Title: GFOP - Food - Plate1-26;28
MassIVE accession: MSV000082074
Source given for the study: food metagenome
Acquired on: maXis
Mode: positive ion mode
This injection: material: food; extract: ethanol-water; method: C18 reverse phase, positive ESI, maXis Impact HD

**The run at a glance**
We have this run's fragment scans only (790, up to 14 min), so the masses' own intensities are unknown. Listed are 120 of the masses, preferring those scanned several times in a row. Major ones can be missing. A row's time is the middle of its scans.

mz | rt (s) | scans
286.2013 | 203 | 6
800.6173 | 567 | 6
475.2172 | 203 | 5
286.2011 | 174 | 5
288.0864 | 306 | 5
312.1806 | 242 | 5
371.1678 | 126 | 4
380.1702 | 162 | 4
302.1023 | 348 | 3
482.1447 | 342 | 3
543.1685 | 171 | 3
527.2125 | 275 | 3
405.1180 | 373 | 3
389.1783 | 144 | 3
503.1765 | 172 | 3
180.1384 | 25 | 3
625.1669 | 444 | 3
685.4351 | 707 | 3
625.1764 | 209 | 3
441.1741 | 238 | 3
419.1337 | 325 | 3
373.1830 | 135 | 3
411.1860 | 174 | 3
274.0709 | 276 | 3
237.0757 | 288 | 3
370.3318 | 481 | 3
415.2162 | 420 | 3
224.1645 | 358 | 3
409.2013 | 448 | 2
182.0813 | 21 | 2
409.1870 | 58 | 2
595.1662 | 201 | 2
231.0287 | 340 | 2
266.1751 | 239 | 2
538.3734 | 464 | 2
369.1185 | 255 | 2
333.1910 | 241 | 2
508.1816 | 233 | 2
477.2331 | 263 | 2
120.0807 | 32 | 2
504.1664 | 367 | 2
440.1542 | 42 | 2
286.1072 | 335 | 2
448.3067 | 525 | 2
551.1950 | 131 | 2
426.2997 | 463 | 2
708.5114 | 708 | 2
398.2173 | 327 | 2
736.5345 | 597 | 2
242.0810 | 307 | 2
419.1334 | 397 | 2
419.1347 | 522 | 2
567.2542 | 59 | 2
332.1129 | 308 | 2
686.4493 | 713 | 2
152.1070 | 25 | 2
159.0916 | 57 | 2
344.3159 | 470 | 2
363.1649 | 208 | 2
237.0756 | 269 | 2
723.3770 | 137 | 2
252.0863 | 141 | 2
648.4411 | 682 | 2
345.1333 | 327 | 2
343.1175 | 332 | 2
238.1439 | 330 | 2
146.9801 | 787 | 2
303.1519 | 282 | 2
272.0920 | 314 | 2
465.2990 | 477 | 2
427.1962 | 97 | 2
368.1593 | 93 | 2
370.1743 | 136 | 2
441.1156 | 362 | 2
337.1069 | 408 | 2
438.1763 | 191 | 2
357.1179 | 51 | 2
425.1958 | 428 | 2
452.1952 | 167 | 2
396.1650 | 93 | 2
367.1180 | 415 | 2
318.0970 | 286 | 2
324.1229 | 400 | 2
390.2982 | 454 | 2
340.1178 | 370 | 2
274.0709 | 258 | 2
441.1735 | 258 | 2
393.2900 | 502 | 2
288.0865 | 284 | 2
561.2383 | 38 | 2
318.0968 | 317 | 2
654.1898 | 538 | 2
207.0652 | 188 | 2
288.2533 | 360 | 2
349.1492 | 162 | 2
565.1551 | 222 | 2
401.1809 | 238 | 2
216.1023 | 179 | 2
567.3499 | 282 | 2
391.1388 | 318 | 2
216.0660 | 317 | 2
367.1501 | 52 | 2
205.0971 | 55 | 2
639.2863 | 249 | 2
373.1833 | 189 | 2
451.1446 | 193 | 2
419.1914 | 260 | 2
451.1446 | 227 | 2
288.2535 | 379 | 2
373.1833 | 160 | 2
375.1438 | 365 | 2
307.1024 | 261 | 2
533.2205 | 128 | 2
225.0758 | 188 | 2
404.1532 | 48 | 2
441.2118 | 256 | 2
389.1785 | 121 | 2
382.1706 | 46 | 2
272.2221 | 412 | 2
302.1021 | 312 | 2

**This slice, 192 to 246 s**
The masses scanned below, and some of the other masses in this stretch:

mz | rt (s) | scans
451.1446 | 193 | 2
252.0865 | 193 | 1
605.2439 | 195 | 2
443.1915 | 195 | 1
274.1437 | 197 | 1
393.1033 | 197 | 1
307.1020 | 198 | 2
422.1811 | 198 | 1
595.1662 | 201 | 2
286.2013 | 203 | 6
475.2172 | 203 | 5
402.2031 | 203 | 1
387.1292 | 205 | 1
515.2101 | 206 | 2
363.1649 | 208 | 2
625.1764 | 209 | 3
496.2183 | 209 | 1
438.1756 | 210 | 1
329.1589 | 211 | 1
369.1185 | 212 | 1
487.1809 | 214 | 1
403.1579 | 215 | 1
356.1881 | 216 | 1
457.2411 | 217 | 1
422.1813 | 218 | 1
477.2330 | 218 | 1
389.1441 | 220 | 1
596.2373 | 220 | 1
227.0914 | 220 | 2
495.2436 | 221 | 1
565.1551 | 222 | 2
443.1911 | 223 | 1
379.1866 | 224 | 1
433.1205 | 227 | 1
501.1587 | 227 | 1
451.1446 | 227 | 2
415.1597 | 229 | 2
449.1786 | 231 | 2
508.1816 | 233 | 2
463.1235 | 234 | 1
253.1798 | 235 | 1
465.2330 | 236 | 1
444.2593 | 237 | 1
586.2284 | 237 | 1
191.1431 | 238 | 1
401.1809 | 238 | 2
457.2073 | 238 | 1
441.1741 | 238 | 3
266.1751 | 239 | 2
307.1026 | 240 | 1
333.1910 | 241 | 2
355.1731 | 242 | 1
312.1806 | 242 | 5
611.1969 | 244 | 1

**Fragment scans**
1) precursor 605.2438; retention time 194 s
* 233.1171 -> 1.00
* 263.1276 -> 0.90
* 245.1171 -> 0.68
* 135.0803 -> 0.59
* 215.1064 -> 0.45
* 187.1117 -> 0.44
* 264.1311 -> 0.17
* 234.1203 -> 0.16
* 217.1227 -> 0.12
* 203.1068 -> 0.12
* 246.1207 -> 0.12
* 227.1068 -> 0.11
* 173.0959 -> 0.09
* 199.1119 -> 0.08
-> Ion formula C27H41O15+; adduct and structure open. Class: Prenol lipids.

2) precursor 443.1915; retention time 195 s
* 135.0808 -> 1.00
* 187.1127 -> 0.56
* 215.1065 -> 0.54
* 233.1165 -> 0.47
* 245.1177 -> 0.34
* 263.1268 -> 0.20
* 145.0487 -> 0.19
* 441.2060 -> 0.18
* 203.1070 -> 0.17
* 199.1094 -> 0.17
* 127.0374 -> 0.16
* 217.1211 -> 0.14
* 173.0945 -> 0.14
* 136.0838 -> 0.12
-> C21H31O10+; most likely C21H30O10 as [M+H]+. No structure assigned.
Structure candidates for C21H30O10 [M+H]+, most likely first:
  CC(C=CC1(O)C(C)=CC(=O)CC1(C)COC1OC(CO)C(O)C(O)C1O)=CC(=O)O (0.08)
  CC(C=CC1(O)C(COC2OC(CO)C(O)C(O)C2O)=CC(=O)CC1(C)C)=CC(=O)O (0.05)
  none of these (0.87)

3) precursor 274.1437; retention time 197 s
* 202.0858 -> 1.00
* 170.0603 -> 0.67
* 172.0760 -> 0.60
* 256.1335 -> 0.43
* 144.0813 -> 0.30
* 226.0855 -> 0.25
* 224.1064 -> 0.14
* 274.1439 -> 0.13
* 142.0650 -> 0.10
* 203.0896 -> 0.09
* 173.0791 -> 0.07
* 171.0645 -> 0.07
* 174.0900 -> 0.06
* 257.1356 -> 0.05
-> C16H20NO3+; most likely C16H19NO3 as [M+H]+. No structure assigned. Class: Quinolines and derivatives.
Structure candidates, most likely first:
  COc1c(CC2OC2(C)C)c(=O)n(C)c2ccccc12 as [M+H]+ (0.14)
  Edulinine, COc1c(CC(O)C(C)(C)O)c(=O)n(C)c2ccccc12 as [M+H-H2O]+ (0.11)
  Orijanone, COc1c(CC(=O)C(C)C)c(=O)n(C)c2ccccc12 as [M+H]+ (0.11)
  COc1c2c(nc3c(C)cccc13)OC(C(C)(C)O)C2 as [M+H]+ (in silico) (0.06)
  none of these (0.58)

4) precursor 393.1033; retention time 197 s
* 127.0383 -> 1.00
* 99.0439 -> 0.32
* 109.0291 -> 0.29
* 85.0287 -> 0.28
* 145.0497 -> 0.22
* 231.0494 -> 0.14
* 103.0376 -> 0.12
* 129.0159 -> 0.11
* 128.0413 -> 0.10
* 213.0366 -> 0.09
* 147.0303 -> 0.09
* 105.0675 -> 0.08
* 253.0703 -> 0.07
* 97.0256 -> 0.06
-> Ion formula C15H21O12+; adduct and structure open.

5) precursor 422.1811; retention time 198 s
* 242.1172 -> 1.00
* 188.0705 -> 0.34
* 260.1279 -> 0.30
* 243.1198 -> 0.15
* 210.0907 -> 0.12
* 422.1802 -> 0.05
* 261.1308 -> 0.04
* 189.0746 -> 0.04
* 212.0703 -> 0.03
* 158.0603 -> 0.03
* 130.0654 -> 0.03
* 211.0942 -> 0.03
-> C21H28NO8+; most likely C21H27NO8 as [M+H]+. No structure assigned. Class: Quinolines and derivatives.
Structure candidates for C21H27NO8 [M+H]+, most likely first:
  COc1c2c(nc3ccccc13)OC(C)(C)C(OC1OC(CO)C(O)C(O)C1O)C2 (in silico) (0.12)
  none of these (0.88)

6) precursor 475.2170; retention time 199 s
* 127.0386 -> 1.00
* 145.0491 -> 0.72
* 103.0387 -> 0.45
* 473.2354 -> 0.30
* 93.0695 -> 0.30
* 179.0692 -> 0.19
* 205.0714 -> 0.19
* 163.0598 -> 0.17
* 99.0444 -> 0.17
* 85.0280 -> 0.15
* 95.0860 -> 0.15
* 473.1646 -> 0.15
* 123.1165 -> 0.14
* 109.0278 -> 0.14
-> Ion formula C22H35O11+; adduct and structure open. Class: Saccharolipids.

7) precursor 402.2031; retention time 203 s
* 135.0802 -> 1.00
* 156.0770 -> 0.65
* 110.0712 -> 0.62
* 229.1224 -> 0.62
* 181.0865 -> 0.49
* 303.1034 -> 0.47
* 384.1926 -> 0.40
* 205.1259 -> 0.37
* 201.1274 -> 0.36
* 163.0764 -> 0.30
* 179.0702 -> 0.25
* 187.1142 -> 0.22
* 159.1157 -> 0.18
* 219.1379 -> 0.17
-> C21H28N3O5+; most likely C21H27N3O5 as [M+H]+. No structure assigned.
Structure candidates for C21H27N3O5 [M+H]+, most likely first:
  CC(C=CC1(O)C(C)=CC(=O)CC1(C)C)=CC(=O)NC(Cc1cnc[nH]1)C(=O)O (0.43)
  none of these (0.57)

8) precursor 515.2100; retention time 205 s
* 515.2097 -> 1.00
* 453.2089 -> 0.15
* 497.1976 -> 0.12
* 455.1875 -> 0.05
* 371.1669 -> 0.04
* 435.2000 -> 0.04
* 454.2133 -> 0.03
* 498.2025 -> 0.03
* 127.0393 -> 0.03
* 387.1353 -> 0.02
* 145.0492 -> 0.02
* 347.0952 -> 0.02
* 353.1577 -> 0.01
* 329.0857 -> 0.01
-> C22H36NaO12+; most likely C22H36O12 as [M+Na]+. No structure assigned.

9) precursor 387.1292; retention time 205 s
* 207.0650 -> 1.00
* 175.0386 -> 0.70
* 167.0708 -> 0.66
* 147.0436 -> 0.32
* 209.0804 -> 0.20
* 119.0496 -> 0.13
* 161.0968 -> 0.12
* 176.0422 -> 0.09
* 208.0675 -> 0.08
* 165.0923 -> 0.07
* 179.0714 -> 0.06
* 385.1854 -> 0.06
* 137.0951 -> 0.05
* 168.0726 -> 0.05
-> C17H23O10+; most likely C17H22O10 as [M+H]+. No structure assigned. Class: Cinnamic acids and derivatives.
Structure candidates for C17H22O10 [M+H]+, most likely first:
  COc1cc(C=CC(=O)OCC2OC(O)C(O)C(O)C2O)cc(OC)c1O (0.11)
  Sinapoylhexoside, COc1cc(C=CC(=O)OC2OC(CO)C(O)C(O)C2O)cc(OC)c1O (0.10)
  none of these (0.79)

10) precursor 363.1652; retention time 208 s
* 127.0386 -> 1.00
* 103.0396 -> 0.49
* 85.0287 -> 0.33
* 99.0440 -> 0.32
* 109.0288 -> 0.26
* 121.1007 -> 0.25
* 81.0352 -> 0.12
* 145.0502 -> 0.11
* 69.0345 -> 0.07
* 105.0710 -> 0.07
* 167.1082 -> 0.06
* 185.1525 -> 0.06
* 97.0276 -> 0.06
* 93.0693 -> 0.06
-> Ion formula C16H27O9+; adduct and structure open.

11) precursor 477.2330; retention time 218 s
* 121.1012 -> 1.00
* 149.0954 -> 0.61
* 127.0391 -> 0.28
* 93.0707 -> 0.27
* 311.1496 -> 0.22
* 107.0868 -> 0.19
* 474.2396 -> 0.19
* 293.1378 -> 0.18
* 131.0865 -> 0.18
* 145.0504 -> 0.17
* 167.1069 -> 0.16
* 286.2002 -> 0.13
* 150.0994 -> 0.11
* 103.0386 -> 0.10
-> C22H37O11+; most likely C22H36O11 as [M+H]+. No structure assigned. This scan alone may not settle the call.

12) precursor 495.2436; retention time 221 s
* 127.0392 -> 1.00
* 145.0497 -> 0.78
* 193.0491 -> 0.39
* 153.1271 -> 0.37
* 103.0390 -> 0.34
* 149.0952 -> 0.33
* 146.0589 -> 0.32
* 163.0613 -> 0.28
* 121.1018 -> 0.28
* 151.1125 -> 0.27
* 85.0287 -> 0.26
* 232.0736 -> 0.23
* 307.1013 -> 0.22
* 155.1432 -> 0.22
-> Ion formula probably C22H39O12+.

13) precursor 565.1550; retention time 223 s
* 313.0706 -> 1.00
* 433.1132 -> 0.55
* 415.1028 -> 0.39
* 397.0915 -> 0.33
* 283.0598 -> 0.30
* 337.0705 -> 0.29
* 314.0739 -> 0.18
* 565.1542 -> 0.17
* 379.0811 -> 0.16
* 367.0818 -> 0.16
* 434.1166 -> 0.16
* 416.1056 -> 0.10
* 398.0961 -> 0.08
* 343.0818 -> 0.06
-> C26H29O14+; most likely C26H28O14 as [M+H]+. No structure assigned.
Structure candidates for C26H28O14 [M+H]+, most likely first:
  O=c1cc(-c2ccc(O)cc2)oc2c(C3OC(CO)C(O)C(O)C3OC3OCC(O)C(O)C3O)c(O)cc(O)c12 (0.34)
  Isovitexin 2''-O-arabinoside, O=c1cc(-c2ccc(O)cc2)oc2cc(O)c(C3OC(CO)C(O)C(O)C3OC3OCC(O)C(O)C3O)c(O)c12 (0.13)
  none of these (0.53)

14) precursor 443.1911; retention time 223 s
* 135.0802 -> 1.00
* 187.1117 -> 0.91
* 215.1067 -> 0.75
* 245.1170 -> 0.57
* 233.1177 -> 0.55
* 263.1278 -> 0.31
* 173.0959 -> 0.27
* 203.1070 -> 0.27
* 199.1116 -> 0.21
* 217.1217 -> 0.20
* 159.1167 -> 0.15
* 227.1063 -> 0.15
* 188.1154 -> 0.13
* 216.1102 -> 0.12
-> C21H31O10+; most likely C21H30O10 as [M+H]+. No structure assigned. Class: Prenol lipids.
Structure candidates for C21H30O10 [M+H]+, most likely first:
  CC(C=CC1(O)C(C)=CC(=O)CC1(C)COC1OC(CO)C(O)C(O)C1O)=CC(=O)O (0.08)
  CC(C=CC1(O)C(COC2OC(CO)C(O)C(O)C2O)=CC(=O)CC1(C)C)=CC(=O)O (0.05)
  none of these (0.87)

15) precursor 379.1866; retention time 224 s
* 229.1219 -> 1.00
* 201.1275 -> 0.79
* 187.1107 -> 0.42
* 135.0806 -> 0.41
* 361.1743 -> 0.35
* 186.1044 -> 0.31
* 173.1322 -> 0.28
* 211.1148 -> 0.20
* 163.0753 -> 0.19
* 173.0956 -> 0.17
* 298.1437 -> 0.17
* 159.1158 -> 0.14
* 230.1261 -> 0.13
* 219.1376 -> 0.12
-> C19H27N2O6+; most likely C19H26N2O6 as [M+H]+. No structure assigned.
Structure candidates for C19H26N2O6 [M+H]+, most likely first:
  CC(C=CC1(O)C(C)=CC(=O)CC1(C)C)=CC(=O)NC(CC(N)=O)C(=O)O (0.41)
  none of these (0.59)

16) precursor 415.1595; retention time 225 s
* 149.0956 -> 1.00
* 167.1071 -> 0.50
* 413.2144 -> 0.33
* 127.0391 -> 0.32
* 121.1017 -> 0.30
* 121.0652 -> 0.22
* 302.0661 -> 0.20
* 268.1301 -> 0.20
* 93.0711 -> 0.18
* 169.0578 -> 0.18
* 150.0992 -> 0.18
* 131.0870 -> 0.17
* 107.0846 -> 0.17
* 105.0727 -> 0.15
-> Ion formula probably C19H27O10+.

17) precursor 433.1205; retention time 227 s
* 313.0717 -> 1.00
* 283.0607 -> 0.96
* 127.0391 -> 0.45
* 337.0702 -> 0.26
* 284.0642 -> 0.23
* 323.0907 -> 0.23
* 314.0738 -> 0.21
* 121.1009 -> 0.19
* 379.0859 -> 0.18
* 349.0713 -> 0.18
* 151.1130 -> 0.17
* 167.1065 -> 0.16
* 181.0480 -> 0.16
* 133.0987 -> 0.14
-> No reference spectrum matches. No formula scored well. Small ions: 127.0391 C6H7O3+, 121.1009 C9H13+.

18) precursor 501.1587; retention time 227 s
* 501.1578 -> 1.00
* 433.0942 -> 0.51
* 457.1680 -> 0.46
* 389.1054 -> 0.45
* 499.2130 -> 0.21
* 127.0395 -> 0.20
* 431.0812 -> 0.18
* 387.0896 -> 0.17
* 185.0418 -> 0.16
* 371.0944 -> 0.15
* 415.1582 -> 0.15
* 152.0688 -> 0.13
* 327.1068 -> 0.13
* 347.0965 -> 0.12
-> C20H30NaO13+; most likely C20H30O13 as [M+Na]+. No structure assigned.

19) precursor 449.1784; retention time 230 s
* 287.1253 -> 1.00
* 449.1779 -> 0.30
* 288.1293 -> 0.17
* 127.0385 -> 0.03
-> C21H30NaO9+; most likely C21H30O9 as [M+Na]+. No structure assigned.

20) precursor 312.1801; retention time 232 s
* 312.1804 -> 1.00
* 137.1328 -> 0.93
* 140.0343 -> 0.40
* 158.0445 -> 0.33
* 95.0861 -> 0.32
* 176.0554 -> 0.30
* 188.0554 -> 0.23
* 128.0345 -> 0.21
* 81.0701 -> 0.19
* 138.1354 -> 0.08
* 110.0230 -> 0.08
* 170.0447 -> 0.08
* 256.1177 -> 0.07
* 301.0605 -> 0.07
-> C16H26NO5+; most likely C16H25NO5 as [M+H]+. No structure assigned.

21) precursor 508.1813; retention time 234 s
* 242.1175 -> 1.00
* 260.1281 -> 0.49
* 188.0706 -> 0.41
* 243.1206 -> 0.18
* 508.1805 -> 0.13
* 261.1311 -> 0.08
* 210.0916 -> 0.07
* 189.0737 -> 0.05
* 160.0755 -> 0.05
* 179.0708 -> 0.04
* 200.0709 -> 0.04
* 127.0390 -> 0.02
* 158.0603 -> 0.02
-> Ion formula C24H30NO11+; adduct and structure open. Class: Quinolines and derivatives.

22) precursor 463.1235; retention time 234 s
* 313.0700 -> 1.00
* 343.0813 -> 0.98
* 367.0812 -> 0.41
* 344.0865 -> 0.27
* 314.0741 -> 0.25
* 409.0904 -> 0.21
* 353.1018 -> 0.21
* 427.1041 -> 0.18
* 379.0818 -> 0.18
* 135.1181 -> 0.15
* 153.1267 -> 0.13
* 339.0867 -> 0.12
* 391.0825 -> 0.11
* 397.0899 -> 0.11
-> Ion formula C22H23O11+; adduct and structure open. Class: Flavonoids.

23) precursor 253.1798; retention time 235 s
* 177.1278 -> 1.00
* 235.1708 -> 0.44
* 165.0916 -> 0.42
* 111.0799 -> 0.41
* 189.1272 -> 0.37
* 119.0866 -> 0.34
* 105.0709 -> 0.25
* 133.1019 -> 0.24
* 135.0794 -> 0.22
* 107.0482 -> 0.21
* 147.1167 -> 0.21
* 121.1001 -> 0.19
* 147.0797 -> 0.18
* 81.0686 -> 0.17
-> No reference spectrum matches. No formula scored well. Small ions: 147.1167 C11H15+, 111.0799 C7H11O+.

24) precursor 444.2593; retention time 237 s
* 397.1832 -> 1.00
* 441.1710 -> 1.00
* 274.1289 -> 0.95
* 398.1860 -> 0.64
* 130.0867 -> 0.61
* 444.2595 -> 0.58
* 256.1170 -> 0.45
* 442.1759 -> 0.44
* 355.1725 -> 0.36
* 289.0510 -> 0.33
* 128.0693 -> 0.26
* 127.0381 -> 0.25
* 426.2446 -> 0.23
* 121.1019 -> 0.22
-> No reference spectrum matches. No formula scored well. Small ions: 130.0867 C6H12NO2+.

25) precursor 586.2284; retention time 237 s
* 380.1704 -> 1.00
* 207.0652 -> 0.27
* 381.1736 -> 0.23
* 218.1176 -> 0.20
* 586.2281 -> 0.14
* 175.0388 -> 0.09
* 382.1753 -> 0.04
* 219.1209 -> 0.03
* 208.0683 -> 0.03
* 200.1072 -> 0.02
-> Ion formula probably C30H36NO11+. This ion alone may not settle the call.

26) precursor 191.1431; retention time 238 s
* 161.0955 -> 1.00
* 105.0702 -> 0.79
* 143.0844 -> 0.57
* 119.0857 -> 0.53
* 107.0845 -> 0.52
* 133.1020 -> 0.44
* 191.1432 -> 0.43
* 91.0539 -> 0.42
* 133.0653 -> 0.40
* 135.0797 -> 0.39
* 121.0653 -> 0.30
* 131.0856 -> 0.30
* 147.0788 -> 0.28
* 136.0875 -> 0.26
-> Ion formula C13H19O+; adduct and structure open.

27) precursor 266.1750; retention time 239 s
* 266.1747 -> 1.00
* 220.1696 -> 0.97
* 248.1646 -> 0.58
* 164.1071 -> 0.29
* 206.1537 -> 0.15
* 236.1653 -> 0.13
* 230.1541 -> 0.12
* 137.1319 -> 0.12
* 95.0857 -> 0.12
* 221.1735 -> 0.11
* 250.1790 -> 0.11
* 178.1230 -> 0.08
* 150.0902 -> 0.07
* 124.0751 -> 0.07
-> Ion formula C15H24NO3+; adduct and structure open.

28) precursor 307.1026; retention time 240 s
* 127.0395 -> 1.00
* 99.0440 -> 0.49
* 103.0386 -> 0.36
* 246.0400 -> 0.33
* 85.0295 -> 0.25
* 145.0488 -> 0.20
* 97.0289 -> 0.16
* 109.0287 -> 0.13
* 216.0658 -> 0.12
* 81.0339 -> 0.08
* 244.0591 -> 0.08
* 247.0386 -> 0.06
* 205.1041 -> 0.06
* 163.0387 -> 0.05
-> Ion formula C12H19O9+; adduct and structure open.

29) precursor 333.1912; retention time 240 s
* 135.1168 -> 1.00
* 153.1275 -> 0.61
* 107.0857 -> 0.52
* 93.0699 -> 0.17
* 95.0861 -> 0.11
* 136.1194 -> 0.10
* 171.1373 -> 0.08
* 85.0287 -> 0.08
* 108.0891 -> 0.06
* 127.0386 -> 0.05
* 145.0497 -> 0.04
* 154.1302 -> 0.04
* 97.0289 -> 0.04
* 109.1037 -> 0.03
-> C16H29O7+; most likely C16H28O7 as [M+H]+. No structure assigned. Class: Prenol lipids.

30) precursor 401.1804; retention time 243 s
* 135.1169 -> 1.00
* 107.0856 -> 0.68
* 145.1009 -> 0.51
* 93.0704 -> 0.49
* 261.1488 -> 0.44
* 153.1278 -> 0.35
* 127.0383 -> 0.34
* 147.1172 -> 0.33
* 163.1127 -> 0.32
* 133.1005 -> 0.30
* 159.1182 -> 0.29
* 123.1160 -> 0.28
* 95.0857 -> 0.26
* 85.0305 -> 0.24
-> Ion formula C19H29O9+; adduct and structure open.

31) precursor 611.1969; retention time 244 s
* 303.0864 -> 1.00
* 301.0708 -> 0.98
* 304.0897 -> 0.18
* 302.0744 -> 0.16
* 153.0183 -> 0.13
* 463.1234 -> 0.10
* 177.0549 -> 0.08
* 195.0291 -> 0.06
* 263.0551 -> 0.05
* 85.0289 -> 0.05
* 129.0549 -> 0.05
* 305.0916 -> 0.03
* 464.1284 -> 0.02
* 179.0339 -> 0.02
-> Formula C28H34O15, ion [M+H]+. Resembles Hesperidin (c1cc(OC)c(O)cc1C1CC(=O)c2c(O)cc(OC3OC(COC4OC(C)C(O)C(O)C4O)C(O)C(O)C3O)cc2O1) but not peak for peak; possibly an isomer. The spectrum does not separate it from Neohesperidin (COc1ccc(C2CC(=O)c3c(O)cc(OC4OC(CO)C(O)C(O)C4OC4OC(C)C(O)C(O)C4O)cc3O2)cc1O).

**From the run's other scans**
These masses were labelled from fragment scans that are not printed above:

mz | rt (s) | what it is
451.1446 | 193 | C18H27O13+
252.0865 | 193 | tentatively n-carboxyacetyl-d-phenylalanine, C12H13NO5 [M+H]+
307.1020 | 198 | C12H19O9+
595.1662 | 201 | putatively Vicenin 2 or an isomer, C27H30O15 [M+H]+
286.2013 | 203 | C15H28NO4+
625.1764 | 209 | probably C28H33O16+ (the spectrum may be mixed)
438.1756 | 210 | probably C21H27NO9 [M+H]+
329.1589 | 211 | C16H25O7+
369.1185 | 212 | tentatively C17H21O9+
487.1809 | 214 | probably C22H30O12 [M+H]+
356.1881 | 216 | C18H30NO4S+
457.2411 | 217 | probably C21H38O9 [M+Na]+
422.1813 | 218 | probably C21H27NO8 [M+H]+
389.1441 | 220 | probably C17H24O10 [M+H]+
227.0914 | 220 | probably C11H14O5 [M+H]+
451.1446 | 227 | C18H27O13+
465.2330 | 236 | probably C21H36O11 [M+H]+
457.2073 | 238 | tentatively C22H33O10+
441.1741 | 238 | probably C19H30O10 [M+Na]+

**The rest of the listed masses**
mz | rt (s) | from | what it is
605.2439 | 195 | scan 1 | C27H41O15+
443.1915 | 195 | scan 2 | probably C21H30O10 [M+H]+
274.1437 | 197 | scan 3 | probably C16H19NO3 [M+H]+
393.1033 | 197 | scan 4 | C15H21O12+
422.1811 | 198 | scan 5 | probably C21H27NO8 [M+H]+
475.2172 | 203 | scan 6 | C22H35O11+
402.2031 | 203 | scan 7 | probably C21H27N3O5 [M+H]+
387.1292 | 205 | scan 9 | probably C17H22O10 [M+H]+
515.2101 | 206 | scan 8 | probably C22H36O12 [M+Na]+
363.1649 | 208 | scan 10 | C16H27O9+
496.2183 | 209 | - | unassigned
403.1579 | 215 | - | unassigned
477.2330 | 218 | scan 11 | probably C22H36O11 [M+H]+
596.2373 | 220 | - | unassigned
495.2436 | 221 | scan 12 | tentatively C22H39O12+
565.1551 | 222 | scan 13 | probably C26H28O14 [M+H]+
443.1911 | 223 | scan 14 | probably C21H30O10 [M+H]+
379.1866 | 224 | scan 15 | probably C19H26N2O6 [M+H]+
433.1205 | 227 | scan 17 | unassigned
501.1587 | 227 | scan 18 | probably C20H30O13 [M+Na]+
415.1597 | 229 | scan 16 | tentatively C19H27O10+
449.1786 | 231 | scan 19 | probably C21H30O9 [M+Na]+
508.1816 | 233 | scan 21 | C24H30NO11+
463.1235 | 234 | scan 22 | C22H23O11+
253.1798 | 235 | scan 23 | unassigned
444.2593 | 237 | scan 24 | unassigned
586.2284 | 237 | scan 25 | tentatively C30H36NO11+
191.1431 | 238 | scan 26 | C13H19O+
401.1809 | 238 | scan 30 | C19H29O9+
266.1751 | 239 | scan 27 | C15H24NO3+
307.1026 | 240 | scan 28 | C12H19O9+
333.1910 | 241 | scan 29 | probably C16H28O7 [M+H]+
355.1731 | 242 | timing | probably [M+Na]+ of the molecule that gives 333.1910 (C16H28O7)
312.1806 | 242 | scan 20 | probably C16H25NO5 [M+H]+
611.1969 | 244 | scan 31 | tentatively Hesperidin or an isomer, C28H34O15 [M+H]+

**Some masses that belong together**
- At 241 s, 2 masses probably come from one molecule, C16H28O7: 333.1910 [M+H]+ and 355.1731 [M+Na]+.